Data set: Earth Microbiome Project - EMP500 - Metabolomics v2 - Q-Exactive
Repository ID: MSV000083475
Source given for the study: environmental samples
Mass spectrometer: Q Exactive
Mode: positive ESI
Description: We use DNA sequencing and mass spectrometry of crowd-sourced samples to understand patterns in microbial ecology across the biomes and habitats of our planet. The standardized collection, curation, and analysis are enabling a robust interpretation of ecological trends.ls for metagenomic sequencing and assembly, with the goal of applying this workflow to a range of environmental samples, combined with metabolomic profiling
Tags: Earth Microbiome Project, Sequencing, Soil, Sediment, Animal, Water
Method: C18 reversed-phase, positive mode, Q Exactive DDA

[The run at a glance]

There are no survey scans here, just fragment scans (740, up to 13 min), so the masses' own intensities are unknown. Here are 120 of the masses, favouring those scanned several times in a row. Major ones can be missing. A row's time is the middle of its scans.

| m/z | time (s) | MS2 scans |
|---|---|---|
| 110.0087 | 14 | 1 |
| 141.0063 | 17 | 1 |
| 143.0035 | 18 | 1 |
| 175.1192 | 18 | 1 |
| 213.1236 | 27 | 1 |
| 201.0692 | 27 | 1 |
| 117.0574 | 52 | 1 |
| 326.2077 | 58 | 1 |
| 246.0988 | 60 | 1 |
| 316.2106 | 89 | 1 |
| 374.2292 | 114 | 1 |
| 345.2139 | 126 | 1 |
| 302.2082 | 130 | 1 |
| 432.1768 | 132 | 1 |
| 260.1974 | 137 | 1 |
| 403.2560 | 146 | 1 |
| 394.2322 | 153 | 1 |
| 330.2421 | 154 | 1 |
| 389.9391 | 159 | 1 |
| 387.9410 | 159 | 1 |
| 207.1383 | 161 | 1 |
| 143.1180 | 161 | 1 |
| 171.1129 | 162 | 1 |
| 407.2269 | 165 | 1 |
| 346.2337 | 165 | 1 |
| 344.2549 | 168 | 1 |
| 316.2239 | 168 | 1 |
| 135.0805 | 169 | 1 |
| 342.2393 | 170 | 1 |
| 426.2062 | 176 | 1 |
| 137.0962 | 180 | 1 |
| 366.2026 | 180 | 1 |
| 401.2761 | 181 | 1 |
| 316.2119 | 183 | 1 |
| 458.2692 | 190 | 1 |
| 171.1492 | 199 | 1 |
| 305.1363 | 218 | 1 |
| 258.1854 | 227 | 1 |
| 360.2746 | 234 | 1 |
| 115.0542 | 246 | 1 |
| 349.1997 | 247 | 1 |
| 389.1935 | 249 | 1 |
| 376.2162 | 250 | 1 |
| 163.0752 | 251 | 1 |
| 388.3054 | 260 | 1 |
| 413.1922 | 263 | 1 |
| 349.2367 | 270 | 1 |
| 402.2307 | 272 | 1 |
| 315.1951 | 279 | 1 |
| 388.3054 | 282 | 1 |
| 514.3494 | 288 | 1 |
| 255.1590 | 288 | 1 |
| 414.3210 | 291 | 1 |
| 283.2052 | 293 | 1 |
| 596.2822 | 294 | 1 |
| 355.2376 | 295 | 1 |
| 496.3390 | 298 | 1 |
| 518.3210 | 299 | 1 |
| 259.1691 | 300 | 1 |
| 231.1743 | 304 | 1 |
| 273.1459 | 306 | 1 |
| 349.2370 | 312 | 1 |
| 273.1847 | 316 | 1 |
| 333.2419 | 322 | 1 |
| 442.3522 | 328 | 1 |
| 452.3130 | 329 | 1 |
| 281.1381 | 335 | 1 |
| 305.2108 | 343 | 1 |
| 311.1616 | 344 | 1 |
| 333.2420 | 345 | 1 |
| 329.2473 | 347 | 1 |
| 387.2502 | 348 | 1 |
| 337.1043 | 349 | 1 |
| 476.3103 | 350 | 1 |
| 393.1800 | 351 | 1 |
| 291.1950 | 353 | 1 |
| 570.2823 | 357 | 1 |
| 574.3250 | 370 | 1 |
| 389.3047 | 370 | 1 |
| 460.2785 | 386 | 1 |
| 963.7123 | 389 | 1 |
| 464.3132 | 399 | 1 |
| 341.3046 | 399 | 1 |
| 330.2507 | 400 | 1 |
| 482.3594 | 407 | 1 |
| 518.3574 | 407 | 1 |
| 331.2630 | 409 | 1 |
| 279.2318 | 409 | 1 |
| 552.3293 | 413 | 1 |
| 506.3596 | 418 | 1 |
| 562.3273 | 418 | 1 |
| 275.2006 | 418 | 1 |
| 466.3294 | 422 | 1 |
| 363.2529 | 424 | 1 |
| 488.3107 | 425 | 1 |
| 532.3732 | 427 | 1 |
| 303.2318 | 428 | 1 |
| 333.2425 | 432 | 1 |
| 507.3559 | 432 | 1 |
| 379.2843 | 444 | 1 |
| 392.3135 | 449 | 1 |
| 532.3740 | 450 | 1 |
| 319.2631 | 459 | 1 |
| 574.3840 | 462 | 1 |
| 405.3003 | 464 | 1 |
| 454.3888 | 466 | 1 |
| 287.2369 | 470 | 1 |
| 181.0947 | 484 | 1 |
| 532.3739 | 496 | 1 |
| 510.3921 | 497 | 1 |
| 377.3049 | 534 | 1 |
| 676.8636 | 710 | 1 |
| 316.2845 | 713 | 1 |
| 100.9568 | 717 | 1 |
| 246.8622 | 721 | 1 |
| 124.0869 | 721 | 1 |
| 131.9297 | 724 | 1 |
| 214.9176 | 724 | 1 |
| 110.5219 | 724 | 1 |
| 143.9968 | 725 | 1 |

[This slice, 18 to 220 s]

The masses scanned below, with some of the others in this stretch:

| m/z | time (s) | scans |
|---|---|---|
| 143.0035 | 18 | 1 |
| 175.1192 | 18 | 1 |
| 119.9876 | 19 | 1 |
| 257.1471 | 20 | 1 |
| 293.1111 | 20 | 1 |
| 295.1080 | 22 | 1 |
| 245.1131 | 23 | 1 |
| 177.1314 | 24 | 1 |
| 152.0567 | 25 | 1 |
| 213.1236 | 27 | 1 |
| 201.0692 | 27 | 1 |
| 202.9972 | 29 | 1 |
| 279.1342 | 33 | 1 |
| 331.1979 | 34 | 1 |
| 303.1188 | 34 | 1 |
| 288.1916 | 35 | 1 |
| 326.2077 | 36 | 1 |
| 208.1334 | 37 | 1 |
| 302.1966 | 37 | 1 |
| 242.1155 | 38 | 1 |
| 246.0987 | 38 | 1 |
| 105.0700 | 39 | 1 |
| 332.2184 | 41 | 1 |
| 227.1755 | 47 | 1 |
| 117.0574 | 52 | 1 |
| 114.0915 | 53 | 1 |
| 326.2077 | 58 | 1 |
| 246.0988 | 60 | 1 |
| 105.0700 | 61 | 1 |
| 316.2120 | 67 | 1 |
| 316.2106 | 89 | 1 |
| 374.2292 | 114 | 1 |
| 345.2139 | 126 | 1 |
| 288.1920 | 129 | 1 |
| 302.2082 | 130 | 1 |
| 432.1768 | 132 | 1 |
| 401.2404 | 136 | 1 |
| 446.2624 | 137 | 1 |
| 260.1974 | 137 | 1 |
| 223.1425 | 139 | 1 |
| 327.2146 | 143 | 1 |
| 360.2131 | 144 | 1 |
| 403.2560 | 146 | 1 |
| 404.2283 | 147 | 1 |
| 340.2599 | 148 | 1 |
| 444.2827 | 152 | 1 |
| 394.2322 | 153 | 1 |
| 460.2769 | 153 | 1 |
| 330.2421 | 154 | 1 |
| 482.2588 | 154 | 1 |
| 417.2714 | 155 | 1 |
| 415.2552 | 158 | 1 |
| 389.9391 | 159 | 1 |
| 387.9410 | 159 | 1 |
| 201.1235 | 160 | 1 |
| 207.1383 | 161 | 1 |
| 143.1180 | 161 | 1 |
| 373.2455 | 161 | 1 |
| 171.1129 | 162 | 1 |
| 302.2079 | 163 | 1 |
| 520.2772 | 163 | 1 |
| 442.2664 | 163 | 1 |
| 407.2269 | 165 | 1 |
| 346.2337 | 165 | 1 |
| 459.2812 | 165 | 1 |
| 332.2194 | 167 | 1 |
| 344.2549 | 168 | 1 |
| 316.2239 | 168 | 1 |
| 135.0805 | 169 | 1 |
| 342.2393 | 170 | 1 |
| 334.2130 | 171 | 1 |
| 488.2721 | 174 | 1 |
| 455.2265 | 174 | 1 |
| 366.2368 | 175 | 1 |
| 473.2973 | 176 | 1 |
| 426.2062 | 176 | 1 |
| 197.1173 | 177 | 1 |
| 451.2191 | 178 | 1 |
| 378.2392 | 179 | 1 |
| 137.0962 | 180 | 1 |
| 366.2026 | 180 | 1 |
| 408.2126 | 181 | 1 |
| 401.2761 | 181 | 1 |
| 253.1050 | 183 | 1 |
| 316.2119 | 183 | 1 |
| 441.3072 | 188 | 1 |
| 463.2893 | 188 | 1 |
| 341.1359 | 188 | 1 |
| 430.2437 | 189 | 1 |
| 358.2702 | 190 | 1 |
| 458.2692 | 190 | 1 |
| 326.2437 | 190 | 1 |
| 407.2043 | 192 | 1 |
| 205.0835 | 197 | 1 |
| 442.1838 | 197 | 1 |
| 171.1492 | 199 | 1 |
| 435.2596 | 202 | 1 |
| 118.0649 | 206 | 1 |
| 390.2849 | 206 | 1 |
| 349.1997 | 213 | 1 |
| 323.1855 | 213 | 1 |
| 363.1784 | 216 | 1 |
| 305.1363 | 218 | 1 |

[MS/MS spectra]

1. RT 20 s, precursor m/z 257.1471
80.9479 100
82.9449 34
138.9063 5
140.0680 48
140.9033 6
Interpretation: Ion formula probably C10H22N2NaO4+. Some main peaks are unassigned, so the spectrum may be mixed.

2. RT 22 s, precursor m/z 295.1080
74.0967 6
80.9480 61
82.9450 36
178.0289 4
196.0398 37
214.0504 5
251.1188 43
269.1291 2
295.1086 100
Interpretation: Neutral losses: CO2 to 251.1188. Small ions: 74.0967 C4H12N+.

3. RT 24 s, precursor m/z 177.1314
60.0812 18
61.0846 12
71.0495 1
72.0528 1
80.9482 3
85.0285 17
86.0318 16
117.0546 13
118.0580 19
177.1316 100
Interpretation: Composition C8H18NO3+; not identified further. What was isolated is the M+1 isotope of that ion.

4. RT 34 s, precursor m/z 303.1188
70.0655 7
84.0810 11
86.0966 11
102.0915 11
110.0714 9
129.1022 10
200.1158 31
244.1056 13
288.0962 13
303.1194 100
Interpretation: Ion formula probably C12H19N2O7+. A better scan would help confirm this.
Peaks:
- 70.0655: C4H8N+
- 84.0810: C5H10N+
- 86.0966: C5H12N+
- 102.0915: C5H12NO+
- 129.1022: C6H13N2O+
- 244.1056: C10H16N2O5+•
- 288.0962: C11H16N2O7+•
- 303.1194: C12H19N2O7+ (precursor)
Chance of each structure for C12H18N2O7 [M+H]+:
- Mycosporine-2-glycine, COC1=C(NCC(=O)O)CC(O)(CO)CC1=NCC(=O)O 22%
- CNC1=C(OC)C(=NC(C(=O)O)C(=O)O)CC(O)(CO)C1 (in silico) 3%
- something else 75%

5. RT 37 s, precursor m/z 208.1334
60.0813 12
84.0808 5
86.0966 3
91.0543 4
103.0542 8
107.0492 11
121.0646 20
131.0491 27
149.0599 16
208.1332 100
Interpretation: Composition C12H18NO2+; not identified further.
Peaks:
- 60.0813: C3H10N+
- 84.0808: C5H10N+
- 86.0966: C5H12N+
- 91.0543: C7H7+
- 103.0542: C8H7+
- 107.0492: C7H7O+
- 121.0646: C8H9O+ loss of C4H9NO
- 131.0491: C9H7O+
- 149.0599: C9H9O2+ loss of C3H9N
- 208.1332: C12H18NO2+ (precursor)

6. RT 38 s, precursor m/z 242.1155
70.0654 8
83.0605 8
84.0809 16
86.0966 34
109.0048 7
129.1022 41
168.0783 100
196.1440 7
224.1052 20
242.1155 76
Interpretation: Neutral losses: H2O to 224.1052. Small ions: 129.1022 C6H13N2O+, 86.0966 C5H12N+, 84.0809 C5H10N+, 83.0605 C4H7N2+, 70.0654 C4H8N+. Commonly read as 86.0966 (leucine or isoleucine immonium), 84.0809 (lysine or pipecolate immonium), though other structures fit.

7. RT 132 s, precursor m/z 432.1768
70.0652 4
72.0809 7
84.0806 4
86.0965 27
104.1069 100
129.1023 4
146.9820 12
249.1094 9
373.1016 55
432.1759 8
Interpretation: A weak lead: LPC 9:2;O, C17H32NO8P, [M+Na]+.
Peaks:
- 72.0809: C4H10N+
- 86.0965: C5H12N+
- 104.1069: C5H14NO+
- 146.9820: C2H5NaO4P+
- 249.1094: C12H18NaO4+
- 373.1016: C14H23NaO8P+ loss of C3H9N
- 432.1759: C17H32NNaO8P+ (precursor)

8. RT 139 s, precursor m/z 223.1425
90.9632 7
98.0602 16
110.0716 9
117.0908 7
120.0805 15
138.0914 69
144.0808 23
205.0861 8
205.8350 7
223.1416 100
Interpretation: Ion formula probably C10H20N2NaO2+. This ion alone may not settle the call.
Peaks:
- 98.0602: C5H8NO+
- 117.0908: C6H13O2+
- 120.0805: C8H10N+
- 138.0914: C8H12NO+
- 223.1416: C10H20N2NaO2+ (precursor)

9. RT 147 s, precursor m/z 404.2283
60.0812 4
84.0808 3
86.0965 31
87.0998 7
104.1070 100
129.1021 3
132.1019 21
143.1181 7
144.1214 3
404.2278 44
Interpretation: Ion formula probably C19H34NO8+. This ion alone may not settle the call.

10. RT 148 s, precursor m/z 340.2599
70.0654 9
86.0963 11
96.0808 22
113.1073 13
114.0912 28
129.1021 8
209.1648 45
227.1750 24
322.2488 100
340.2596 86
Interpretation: Likely O=C1CCCCCNC(=O)CCCCCNC(=O)CCCCCN1 (C18H33N3O3, [M+H]+).
Peaks:
- 70.0654: C4H8N+
- 86.0963: C5H12N+
- 96.0808: C6H10N+
- 113.1073: C6H13N2+
- 114.0912: C6H12NO+
- 129.1021: C6H13N2O+
- 209.1648: C12H21N2O+
- 227.1750: C12H23N2O2+
- 322.2488: C18H32N3O2+ loss of H2O
- 340.2596: C18H34N3O3+ (precursor)
Chance of each structure for C18H33N3O3 [M+H]+:
- O=C1CCCCCNC(=O)CCCCCNC(=O)CCCCCN1 73%
- something else 27%

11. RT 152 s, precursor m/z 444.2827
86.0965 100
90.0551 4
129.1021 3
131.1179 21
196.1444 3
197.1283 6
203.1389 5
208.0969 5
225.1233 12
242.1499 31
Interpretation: Ion C20H38N5O6+, likely [M+H]+ of C20H37N5O6; structure open.
Peaks:
- 86.0965: C5H12N+
- 131.1179: C6H15N2O+
- 197.1283: C10H17N2O2+
- 203.1389: C9H19N2O3+
- 208.0969: C11H14NO3+
- 225.1233: C11H17N2O3+
- 242.1499: C11H20N3O3+

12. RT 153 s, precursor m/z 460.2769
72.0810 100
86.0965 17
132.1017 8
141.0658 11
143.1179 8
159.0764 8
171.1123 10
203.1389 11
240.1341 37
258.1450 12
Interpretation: Ion C20H38N5O7+, likely [M+H]+ of C20H37N5O7; structure open. Class: Carboxylic acids and derivatives.
Peaks:
- 72.0810: C4H10N+
- 86.0965: C5H12N+
- 132.1017: C6H14NO2+
- 141.0658: C6H9N2O2+
- 143.1179: C7H15N2O+
- 159.0764: C6H11N2O3+
- 171.1123: C8H15N2O2+
- 203.1389: C9H19N2O3+
- 240.1341: C11H18N3O3+
- 258.1450: C11H20N3O4+

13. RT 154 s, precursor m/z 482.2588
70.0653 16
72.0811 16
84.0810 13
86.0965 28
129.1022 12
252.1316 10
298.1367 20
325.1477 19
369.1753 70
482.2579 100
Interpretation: Elutes with scan 12, and the two masses fit one molecule, C20H37N5O7, as [M+H]+ there and [M+Na]+ here. That would make the ion C20H37N5NaO7+.
Peaks:
- 70.0653: C4H8N+
- 72.0811: C4H10N+
- 84.0810: C5H10N+
- 86.0965: C5H12N+
- 129.1022: C6H13N2O+
- 252.1316: C10H19N3NaO3+
- 325.1477: C12H22N4NaO5+
- 369.1753: C14H26N4NaO6+
- 482.2579: C20H37N5NaO7+ (precursor)

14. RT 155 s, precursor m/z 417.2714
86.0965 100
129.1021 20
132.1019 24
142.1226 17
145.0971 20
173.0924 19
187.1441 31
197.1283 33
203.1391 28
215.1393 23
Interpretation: Ion C19H37N4O6+, likely [M+H]+ of C19H36N4O6; structure open.
Peaks:
- 86.0965: C5H12N+
- 129.1021: C6H13N2O+
- 132.1019: C6H14NO2+
- 142.1226: C8H16NO+
- 145.0971: C6H13N2O2+
- 173.0924: C7H13N2O3+
- 187.1441: C9H19N2O2+
- 197.1283: C10H17N2O2+
- 203.1391: C9H19N2O3+
- 215.1393: C10H19N2O3+

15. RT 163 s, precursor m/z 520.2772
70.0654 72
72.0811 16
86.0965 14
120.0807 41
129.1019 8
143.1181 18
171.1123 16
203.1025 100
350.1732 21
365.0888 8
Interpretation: Ion C25H38N5O7+, likely [M+H]+ of C25H37N5O7; structure open. Class: Polypeptides.
Peaks:
- 70.0654: C4H8N+
- 72.0811: C4H10N+
- 86.0965: C5H12N+
- 120.0807: C8H10N+
- 129.1019: C6H13N2O+
- 143.1181: C7H15N2O+
- 171.1123: C8H15N2O2+
- 203.1025: C8H15N2O4+
- 350.1732: C19H26O6+•
Chance of each structure for C25H37N5O7 [M+H]+:
- CC(N)C(=O)NC(C(=O)NC(Cc1ccccc1)C(=O)N1CCCC1C(=O)NC(CO)C(=O)O)C(C)C (in silico) 14%
- something else 86%

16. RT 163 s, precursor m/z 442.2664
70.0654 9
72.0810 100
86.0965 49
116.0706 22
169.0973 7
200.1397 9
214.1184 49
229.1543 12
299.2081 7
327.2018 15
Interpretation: Ion C20H36N5O6+, likely [M+H]+ of C20H35N5O6; structure open.
Peaks:
- 70.0654: C4H8N+
- 72.0810: C4H10N+
- 86.0965: C5H12N+
- 116.0706: C5H10NO2+
- 169.0973: C8H13N2O2+
- 200.1397: C9H18N3O2+
- 214.1184: C9H16N3O3+
- 229.1543: C11H21N2O3+
- 299.2081: C14H27N4O3+
- 327.2018: C15H27N4O4+

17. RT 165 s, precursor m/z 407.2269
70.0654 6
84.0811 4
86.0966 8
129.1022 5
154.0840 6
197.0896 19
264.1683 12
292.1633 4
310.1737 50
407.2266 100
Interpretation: Ion C18H32N4NaO5+, likely [M+Na]+ of C18H32N4O5; structure open.
Peaks:
- 70.0654: C4H8N+
- 84.0811: C5H10N+
- 86.0966: C5H12N+
- 129.1022: C6H13N2O+
- 154.0840: C6H13NNaO2+
- 197.0896: C7H14N2NaO3+
- 264.1683: C12H23N3NaO2+
- 292.1633: C13H23N3NaO3+
- 310.1737: C13H25N3NaO4+ loss of C5H7NO
- 407.2266: C18H32N4NaO5+ (precursor)

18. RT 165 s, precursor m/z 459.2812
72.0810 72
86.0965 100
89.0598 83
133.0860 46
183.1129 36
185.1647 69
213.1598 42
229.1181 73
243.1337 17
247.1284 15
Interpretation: Ion C21H39N4O7+, likely [M+H]+ of C21H38N4O7; structure open.
Peaks:
- 72.0810: C4H10N+
- 86.0965: C5H12N+
- 89.0598: C4H9O2+
- 133.0860: C6H13O3+
- 183.1129: C9H15N2O2+
- 185.1647: C10H21N2O+
- 213.1598: C11H21N2O2+
- 229.1181: C10H17N2O4+
- 243.1337: C11H19N2O4+
- 247.1284: C10H19N2O5+
Chance of each structure for C21H38N4O7 [M+H]+:
- CC(C)CC(NC(=O)C(NC(=O)C(N)CCC(=O)O)C(C)C)C(=O)NC(C(=O)O)C(C)C (in silico) 16%
- something else 84%

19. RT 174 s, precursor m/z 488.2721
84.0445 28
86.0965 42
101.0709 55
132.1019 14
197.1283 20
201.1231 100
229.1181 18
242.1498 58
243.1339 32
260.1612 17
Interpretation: Ion C21H38N5O8+, likely [M+H]+ of C21H37N5O8; structure open.
Peaks:
- 84.0445: C4H6NO+
- 86.0965: C5H12N+
- 101.0709: C4H9N2O+
- 132.1019: C6H14NO2+
- 197.1283: C10H17N2O2+
- 201.1231: C9H17N2O3+
- 229.1181: C10H17N2O4+
- 242.1498: C11H20N3O3+
- 243.1339: C11H19N2O4+
- 260.1612: C11H22N3O4+

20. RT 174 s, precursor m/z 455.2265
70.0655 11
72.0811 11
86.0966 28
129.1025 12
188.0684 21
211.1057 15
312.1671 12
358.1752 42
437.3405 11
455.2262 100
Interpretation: Ion C22H32N4NaO5+, likely [M+Na]+ of C22H32N4O5; structure open.
Peaks:
- 70.0655: C4H8N+
- 72.0811: C4H10N+
- 86.0966: C5H12N+
- 129.1025: C6H13N2O+
- 188.0684: C9H11NNaO2+
- 211.1057: C8H16N2NaO3+
- 312.1671: C16H23N3NaO2+
- 358.1752: C19H24N3O4+ loss of C3H8NNaO
- 455.2262: C22H32N4NaO5+ (precursor)

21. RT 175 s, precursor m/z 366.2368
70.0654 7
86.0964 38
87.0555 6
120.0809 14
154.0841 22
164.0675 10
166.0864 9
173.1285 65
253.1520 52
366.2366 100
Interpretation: Ion C17H33N3NaO4+, likely [M+Na]+ of C17H33N3O4; structure open.
Peaks:
- 70.0654: C4H8N+
- 86.0964: C5H12N+
- 87.0555: C3H7N2O+
- 120.0809: C8H10N+
- 154.0841: C6H13NNaO2+
- 166.0864: C9H12NO2+
- 173.1285: C8H17N2O2+
- 253.1520: C11H22N2NaO3+
- 366.2366: C17H33N3NaO4+ (precursor)

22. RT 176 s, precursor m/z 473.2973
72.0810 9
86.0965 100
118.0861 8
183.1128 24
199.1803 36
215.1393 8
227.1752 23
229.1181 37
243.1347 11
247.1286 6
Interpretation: Composition C22H41N4O7+; not identified further. A better scan would help confirm this.
Peaks:
- 72.0810: C4H10N+
- 86.0965: C5H12N+
- 118.0861: C5H12NO2+
- 183.1128: C9H15N2O2+
- 199.1803: C11H23N2O+
- 215.1393: C10H19N2O3+
- 227.1752: C12H23N2O2+
- 229.1181: C10H17N2O4+
- 243.1347: C11H19N2O4+
- 247.1286: C10H19N2O5+

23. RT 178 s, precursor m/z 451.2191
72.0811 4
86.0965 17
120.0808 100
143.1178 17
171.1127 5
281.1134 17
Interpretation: Ion C21H31N4O7+, likely [M+H]+ of C21H30N4O7; structure open. Class: Polypeptides.
Peaks:
- 86.0965: C5H12N+
- 120.0808: C8H10N+
- 143.1178: C7H15N2O+
- 171.1127: C8H15N2O2+
- 281.1134: C13H17N2O5+

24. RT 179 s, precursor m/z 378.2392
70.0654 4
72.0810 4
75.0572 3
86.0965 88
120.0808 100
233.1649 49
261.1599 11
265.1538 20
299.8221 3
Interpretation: Tentatively Ile-Phe-Val, CCC(C)C(N)C(=O)NC(Cc1ccccc1)C(=O)NC(C(=O)O)C(C)C or a related isomer (C20H31N3O4, [M+H]+).
Peaks:
- 70.0654: C4H8N+
- 72.0810: C4H10N+
- 86.0965: C5H12N+
- 120.0808: C8H10N+
- 233.1649: C14H21N2O+
- 261.1599: C15H21N2O2+
- 265.1538: C14H21N2O3+

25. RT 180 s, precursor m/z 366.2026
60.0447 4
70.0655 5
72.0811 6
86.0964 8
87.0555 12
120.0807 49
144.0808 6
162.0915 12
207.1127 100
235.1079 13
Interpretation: Ion C18H28N3O5+, likely [M+H]+ of C18H27N3O5; structure open.
Peaks:
- 60.0447: C2H6NO+
- 70.0655: C4H8N+
- 72.0811: C4H10N+
- 86.0964: C5H12N+
- 87.0555: C3H7N2O+
- 120.0807: C8H10N+
- 144.0808: C10H10N+
- 162.0915: C10H12NO+
- 207.1127: C11H15N2O2+
- 235.1079: C12H15N2O3+
Chance of each structure for C18H27N3O5 [M+H]+:
- Ser-Phe-Leu, CC(C)CC(NC(=O)C(Cc1ccccc1)NC(=O)C(N)CO)C(=O)O 20%
- Ser-Phe-Ile, CCC(C)C(NC(=O)C(Cc1ccccc1)NC(=O)C(N)CO)C(=O)O 14%
- something else 66%

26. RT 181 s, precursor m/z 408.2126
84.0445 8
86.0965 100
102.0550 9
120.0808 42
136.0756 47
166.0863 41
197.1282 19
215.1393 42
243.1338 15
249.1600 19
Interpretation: Ion C20H30N3O6+, likely [M+H]+ of C20H29N3O6; structure open. Class: Polypeptides.
Peaks:
- 84.0445: C4H6NO+
- 86.0965: C5H12N+
- 102.0550: C4H8NO2+
- 120.0808: C8H10N+
- 136.0756: C8H10NO+
- 166.0863: C9H12NO2+
- 197.1282: C10H17N2O2+
- 215.1393: C10H19N2O3+
- 243.1338: C11H19N2O4+
- 249.1600: C14H21N2O2+
Chance of each structure for C20H29N3O6 [M+H]+:
- Glu-Phe-Ile, CCC(C)C(NC(=O)C(Cc1ccccc1)NC(=O)C(N)CCC(=O)O)C(=O)O 10%
- Glu-Ile-Phe, CCC(C)C(NC(=O)C(N)CCC(=O)O)C(=O)NC(Cc1ccccc1)C(=O)O 7%
- something else 83%

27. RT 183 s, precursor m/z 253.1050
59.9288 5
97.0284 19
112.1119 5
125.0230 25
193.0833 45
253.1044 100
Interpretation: Ion formula probably C11H18NaO5+.
Peaks:
- 97.0284: C5H5O2+
- 125.0230: C6H5O3+
- 193.0833: C9H14NaO3+ loss of C2H4O2
- 253.1044: C11H18NaO5+ (precursor)

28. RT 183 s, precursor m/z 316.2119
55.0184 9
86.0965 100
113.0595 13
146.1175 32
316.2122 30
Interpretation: Ion C16H30NO5+, likely [M+H]+ of C16H29NO5; structure open. A better scan would help confirm this.
Peaks:
- 55.0184: C3H3O+
- 86.0965: C5H12N+
- 113.0595: C6H9O2+
- 146.1175: C7H16NO2+
- 316.2122: C16H30NO5+ (precursor)
Chance of each structure for C16H29NO5 [M+H]+:
- CC(C)CC(NC(=O)CCCCCCCCC(=O)O)C(=O)O (in silico) 8%
- CCC(C)C(NC(=O)CCCCCCCCC(=O)O)C(=O)O (in silico) 4%
- something else 88%

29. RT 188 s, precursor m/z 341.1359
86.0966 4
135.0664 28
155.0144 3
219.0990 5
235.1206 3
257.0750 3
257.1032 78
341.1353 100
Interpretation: Ion C16H17N6O3+, likely [M+H]+ of C16H16N6O3; structure open.
Peaks:
- 135.0664: C6H7N4+
- 219.0990: C9H11N6O+
- 257.1032: C13H13N4O2+ loss of C3H4N2O
- 341.1353: C16H17N6O3+ (precursor)
Chance of each structure for C16H16N6O3 [M+H]+:
- clathridimine, CN1C(=N)NC(=Nc2nc(Cc3ccc4c(c3)OCO4)cn2C)C1=O 14%
- Cc1noc(CNc2ncc(Cc3ccc4c(c3)OCO4)c(N)n2)n1 (in silico) 5%
- something else 81%

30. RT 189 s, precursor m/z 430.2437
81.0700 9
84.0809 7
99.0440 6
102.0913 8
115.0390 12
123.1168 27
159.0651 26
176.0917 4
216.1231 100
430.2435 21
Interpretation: Likely COC(=O)CCC(=O)OCCN1C(C)(C)CC(OC(=O)CCC(=O)OC)CC1(C)C (C21H35NO8, [M+H]+).
Peaks:
- 81.0700: C6H9+
- 84.0809: C5H10N+ tetrahydropyridinium (piperidine type)
- 99.0440: C5H7O2+
- 102.0913: C5H12NO+
- 115.0390: C5H7O3+ from *C(=O)CCC(=O)OC
- 123.1168: C9H15+
- 159.0651: C7H11O4+ from *CCOC(=O)CCC(=O)OC
- 216.1231: C10H18NO4+
- 430.2435: C21H36NO8+ (precursor)
Chance of each structure for C21H35NO8 [M+H]+:
- COC(=O)CCC(=O)OCCN1C(C)(C)CC(OC(=O)CCC(=O)OC)CC1(C)C 78%
- something else 22%

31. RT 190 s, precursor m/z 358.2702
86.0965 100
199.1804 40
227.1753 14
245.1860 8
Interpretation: Ion C18H36N3O4+, likely [M+H]+ of C18H35N3O4; structure open.
Peaks:
- 86.0965: C5H12N+
- 199.1804: C11H23N2O+
- 227.1753: C12H23N2O2+
- 245.1860: C12H25N2O3+
Chance of each structure for C18H35N3O4 [M+H]+:
- Leu-leu-leu, CC(C)CC(N)C(=O)NC(CC(C)C)C(=O)NC(CC(C)C)C(=O)O 15%
- Ile-Ile-Ile, CCC(C)C(N)C(=O)NC(C(=O)NC(C(=O)O)C(C)CC)C(C)CC 4%
- something else 81%

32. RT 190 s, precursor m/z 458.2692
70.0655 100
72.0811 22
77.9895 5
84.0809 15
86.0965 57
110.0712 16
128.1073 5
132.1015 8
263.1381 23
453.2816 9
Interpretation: Small ions: 128.1073 C7H14NO+, 110.0712 C5H8N3+, 86.0965 C5H12N+, 84.0809 C5H10N+, 72.0811 C4H10N+, 70.0655 C4H8N+. Commonly read as 110.0712 (histidine immonium), 86.0965 (leucine or isoleucine immonium), 70.0655 (proline immonium), though other structures fit.

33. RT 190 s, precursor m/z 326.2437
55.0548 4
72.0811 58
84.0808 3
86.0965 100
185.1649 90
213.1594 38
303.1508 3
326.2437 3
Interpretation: Ion formula probably C17H32N3O3+. This ion alone may not settle the call.
Peaks:
- 55.0548: C4H7+
- 72.0811: C4H10N+
- 86.0965: C5H12N+
- 185.1649: C10H21N2O+
- 213.1594: C11H21N2O2+
- 326.2437: C17H32N3O3+ (precursor)

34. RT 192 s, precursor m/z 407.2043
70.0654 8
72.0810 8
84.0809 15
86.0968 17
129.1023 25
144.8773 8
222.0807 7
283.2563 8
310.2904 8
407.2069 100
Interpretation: Small ions: 129.1023 C6H13N2O+, 86.0968 C5H12N+, 84.0809 C5H10N+, 72.0810 C4H10N+, 70.0654 C4H8N+. Commonly read as 86.0968 (leucine or isoleucine immonium), 84.0809 (lysine or pipecolate immonium), 70.0654 (proline immonium), though other structures fit.

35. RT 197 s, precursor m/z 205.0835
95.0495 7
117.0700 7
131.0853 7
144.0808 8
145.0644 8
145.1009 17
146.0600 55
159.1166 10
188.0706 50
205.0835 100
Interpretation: Ion formula probably C10H14NaO3+. The call may need more than this one scan.

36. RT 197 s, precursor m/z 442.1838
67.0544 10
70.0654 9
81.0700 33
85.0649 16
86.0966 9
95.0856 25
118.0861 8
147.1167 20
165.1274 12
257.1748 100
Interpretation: Small ions: 165.1274 C11H17O+, 147.1167 C11H15+, 118.0861 C5H12NO2+, 95.0856 C7H11+, 86.0966 C5H12N+, 85.0649 C5H9O+, 81.0700 C6H9+, 70.0654 C4H8N+, 67.0544 C5H7+. Candidate ion formulas, none certain: C22H29NNaO7+ 0.13.

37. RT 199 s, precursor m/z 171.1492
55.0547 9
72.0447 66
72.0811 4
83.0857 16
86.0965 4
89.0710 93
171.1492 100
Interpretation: Ion C9H19N2O+, likely [M+H]+ of C9H18N2O; structure open.
Peaks:
- 55.0547: C4H7+
- 72.0447: C3H6NO+ loss of C6H13N
- 83.0857: C6H11+ loss of C3H8N2O
- 86.0965: C5H12N+ loss of C4H7NO
- 89.0710: C3H9N2O+ loss of C6H10
- 171.1492: C9H19N2O+ (precursor)
Chance of each structure for C9H18N2O [M+H]+:
- 3-Cyclohexyl-1,1-dimethylurea, CN(C)C(=O)NC1CCCCC1 28%
- something else 72%

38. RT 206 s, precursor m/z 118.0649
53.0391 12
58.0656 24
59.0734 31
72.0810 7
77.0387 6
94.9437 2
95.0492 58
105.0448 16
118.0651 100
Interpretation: Composition C8H8N+; not identified further.

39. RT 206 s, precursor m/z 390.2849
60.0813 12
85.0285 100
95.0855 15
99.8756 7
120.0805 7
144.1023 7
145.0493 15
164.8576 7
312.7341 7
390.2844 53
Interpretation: acylcarnitine; CAR 13:0;O2; C20H39NO6; [M+H]+.
Peaks:
- 60.0813: C3H10N+
- 85.0285: C4H5O2+
- 95.0855: C7H11+
- 120.0805: C8H10N+
- 144.1023: C7H14NO2+
- 145.0493: C6H9O4+
- 390.2844: C20H40NO6+ (precursor)

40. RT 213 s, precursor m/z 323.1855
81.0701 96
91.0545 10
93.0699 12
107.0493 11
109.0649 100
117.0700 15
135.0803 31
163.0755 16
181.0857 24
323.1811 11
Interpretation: Ion C18H27O5+, likely [M+H]+ of C18H26O5; structure open.
Peaks:
- 81.0701: C6H9+
- 91.0545: C7H7+
- 93.0699: C7H9+
- 107.0493: C7H7O+
- 109.0649: C7H9O+
- 117.0700: C9H9+
- 135.0803: C9H11O+
- 163.0755: C10H11O2+
- 181.0857: C10H13O3+

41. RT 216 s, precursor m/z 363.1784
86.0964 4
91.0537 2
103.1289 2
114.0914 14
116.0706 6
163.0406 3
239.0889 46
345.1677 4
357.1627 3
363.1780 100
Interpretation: Ion formula probably C20H27O6+. A better scan would help confirm this.

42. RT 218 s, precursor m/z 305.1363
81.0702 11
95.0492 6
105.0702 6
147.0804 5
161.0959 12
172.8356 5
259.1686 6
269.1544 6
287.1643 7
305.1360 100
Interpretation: Ion formula probably C15H22NaO5+.
Peaks:
- 81.0702: C6H9+
- 95.0492: C6H7O+
- 105.0702: C8H9+
- 147.0804: C10H11O+
- 161.0959: C11H13O+
- 305.1360: C15H22NaO5+ (precursor)

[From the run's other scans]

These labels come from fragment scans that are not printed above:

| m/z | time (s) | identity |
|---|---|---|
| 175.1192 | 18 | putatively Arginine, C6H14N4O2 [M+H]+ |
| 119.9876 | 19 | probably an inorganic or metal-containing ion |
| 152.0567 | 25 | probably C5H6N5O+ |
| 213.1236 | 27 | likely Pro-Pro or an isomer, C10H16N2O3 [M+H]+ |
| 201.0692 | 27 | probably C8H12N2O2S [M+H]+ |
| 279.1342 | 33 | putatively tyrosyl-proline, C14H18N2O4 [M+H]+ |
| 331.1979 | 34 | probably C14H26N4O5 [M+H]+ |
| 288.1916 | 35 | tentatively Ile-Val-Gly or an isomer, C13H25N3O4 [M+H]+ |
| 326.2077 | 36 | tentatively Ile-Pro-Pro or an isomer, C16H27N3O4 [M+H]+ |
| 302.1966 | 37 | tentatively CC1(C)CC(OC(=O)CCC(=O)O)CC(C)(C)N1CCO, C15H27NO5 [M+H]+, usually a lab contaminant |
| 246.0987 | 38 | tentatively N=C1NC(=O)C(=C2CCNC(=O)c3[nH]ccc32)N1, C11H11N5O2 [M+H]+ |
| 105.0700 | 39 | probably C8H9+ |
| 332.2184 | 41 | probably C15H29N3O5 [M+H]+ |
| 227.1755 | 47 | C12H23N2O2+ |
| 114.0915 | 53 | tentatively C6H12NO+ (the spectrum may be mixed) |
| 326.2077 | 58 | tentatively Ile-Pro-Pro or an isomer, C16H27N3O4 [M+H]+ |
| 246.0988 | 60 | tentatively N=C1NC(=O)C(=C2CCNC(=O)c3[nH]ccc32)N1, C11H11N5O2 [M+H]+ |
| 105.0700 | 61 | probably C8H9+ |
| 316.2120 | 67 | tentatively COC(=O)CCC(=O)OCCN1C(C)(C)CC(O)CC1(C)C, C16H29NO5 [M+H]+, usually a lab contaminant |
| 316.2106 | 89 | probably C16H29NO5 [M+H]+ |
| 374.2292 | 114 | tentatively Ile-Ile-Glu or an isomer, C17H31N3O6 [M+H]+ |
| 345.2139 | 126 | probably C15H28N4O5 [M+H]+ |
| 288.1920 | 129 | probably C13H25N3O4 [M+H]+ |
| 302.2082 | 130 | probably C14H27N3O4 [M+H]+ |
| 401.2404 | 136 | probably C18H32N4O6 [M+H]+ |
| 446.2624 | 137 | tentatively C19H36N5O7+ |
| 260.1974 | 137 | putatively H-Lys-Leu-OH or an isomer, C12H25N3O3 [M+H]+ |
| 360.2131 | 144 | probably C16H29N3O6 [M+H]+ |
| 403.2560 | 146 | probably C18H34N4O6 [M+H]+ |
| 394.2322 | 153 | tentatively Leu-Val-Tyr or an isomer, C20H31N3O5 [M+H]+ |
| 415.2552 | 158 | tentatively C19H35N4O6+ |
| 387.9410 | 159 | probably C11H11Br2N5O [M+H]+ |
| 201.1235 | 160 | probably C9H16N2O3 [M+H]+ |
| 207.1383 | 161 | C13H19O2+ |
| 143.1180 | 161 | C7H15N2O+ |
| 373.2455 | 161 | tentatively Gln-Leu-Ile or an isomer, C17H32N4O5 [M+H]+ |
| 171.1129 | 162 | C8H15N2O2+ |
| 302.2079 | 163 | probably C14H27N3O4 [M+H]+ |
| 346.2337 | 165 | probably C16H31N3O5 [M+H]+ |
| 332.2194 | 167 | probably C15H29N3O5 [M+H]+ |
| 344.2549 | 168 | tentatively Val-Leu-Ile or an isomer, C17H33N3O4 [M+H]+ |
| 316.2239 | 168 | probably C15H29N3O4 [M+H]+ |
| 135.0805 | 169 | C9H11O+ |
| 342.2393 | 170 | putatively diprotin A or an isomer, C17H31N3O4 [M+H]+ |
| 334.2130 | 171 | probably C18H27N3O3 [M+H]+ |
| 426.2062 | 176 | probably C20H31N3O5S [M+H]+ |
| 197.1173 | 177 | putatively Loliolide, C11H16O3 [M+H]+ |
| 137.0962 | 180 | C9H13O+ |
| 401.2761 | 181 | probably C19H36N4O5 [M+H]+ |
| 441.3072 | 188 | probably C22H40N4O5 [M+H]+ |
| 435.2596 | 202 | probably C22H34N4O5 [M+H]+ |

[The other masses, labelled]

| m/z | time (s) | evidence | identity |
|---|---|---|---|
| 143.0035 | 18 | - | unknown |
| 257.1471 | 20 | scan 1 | tentatively C10H22N2NaO4+ (the spectrum may be mixed) |
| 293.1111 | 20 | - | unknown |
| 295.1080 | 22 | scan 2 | unknown |
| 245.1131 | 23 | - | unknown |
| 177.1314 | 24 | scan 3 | perhaps an isotope peak of C8H18NO3+ |
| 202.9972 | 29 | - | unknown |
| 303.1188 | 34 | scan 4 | tentatively C12H19N2O7+ |
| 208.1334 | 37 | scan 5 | C12H18NO2+ |
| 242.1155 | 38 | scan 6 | unknown |
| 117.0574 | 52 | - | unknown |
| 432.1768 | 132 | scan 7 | tentatively LPC 9:2;O, C17H32NO8P [M+Na]+ |
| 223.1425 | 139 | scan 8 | tentatively C10H20N2NaO2+ |
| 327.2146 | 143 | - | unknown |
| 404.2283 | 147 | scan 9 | tentatively C19H34NO8+ |
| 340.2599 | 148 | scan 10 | likely O=C1CCCCCNC(=O)CCCCCNC(=O)CCCCCN1, C18H33N3O3 [M+H]+, usually a lab contaminant |
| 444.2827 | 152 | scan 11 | probably C20H37N5O6 [M+H]+ |
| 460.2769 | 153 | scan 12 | probably C20H37N5O7 [M+H]+ |
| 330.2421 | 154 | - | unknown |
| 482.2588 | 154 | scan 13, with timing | probably [M+Na]+ of the molecule that gives 460.2769 (C20H37N5O7) |
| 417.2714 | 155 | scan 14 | probably C19H36N4O6 [M+H]+ |
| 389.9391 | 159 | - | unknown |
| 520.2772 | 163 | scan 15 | probably C25H37N5O7 [M+H]+ |
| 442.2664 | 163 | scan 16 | probably C20H35N5O6 [M+H]+ |
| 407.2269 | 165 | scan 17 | probably C18H32N4O5 [M+Na]+ |
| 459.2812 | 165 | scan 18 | probably C21H38N4O7 [M+H]+ |
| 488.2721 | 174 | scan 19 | probably C21H37N5O8 [M+H]+ |
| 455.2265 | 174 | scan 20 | probably C22H32N4O5 [M+Na]+ |
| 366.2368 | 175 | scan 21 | probably C17H33N3O4 [M+Na]+ |
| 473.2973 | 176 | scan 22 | probably C22H41N4O7+ |
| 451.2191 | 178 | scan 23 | probably C21H30N4O7 [M+H]+ |
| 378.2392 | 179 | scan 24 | tentatively Ile-Phe-Val or an isomer, C20H31N3O4 [M+H]+ |
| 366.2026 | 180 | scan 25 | probably C18H27N3O5 [M+H]+ |
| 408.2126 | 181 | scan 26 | probably C20H29N3O6 [M+H]+ |
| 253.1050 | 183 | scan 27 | tentatively C11H18NaO5+ |
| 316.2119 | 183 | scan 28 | probably C16H29NO5 [M+H]+ |
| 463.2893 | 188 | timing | probably [M+Na]+ of the molecule that gives 441.3072 (C22H40N4O5) |
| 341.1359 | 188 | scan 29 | probably C16H16N6O3 [M+H]+ |
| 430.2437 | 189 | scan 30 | likely COC(=O)CCC(=O)OCCN1C(C)(C)CC(OC(=O)CCC(=O)OC)CC1(C)C, C21H35NO8 [M+H]+, usually a lab contaminant |
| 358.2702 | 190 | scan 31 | probably C18H35N3O4 [M+H]+ |
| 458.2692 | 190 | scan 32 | unknown |
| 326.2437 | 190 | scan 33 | tentatively C17H32N3O3+ |
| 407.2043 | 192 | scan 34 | unknown |
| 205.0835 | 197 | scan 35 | tentatively C10H14NaO3+ |
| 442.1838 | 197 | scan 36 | unknown |
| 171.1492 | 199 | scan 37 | probably C9H18N2O [M+H]+ |
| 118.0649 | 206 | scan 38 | probably C8H8N+ |
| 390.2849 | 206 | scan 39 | CAR 13:0;O2, C20H39NO6 [M+H]+ |
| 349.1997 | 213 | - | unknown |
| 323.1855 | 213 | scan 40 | probably C18H26O5 [M+H]+ |
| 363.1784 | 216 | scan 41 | tentatively C20H27O6+ |
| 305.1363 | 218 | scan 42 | tentatively C15H22NaO5+ |

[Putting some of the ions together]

- At 153 s, 2 masses probably come from one molecule, C20H37N5O7: 460.2769 [M+H]+ and 482.2588 [M+Na]+.
- At 188 s, 2 masses probably come from one molecule, C22H40N4O5: 441.3072 [M+H]+ and 463.2893 [M+Na]+.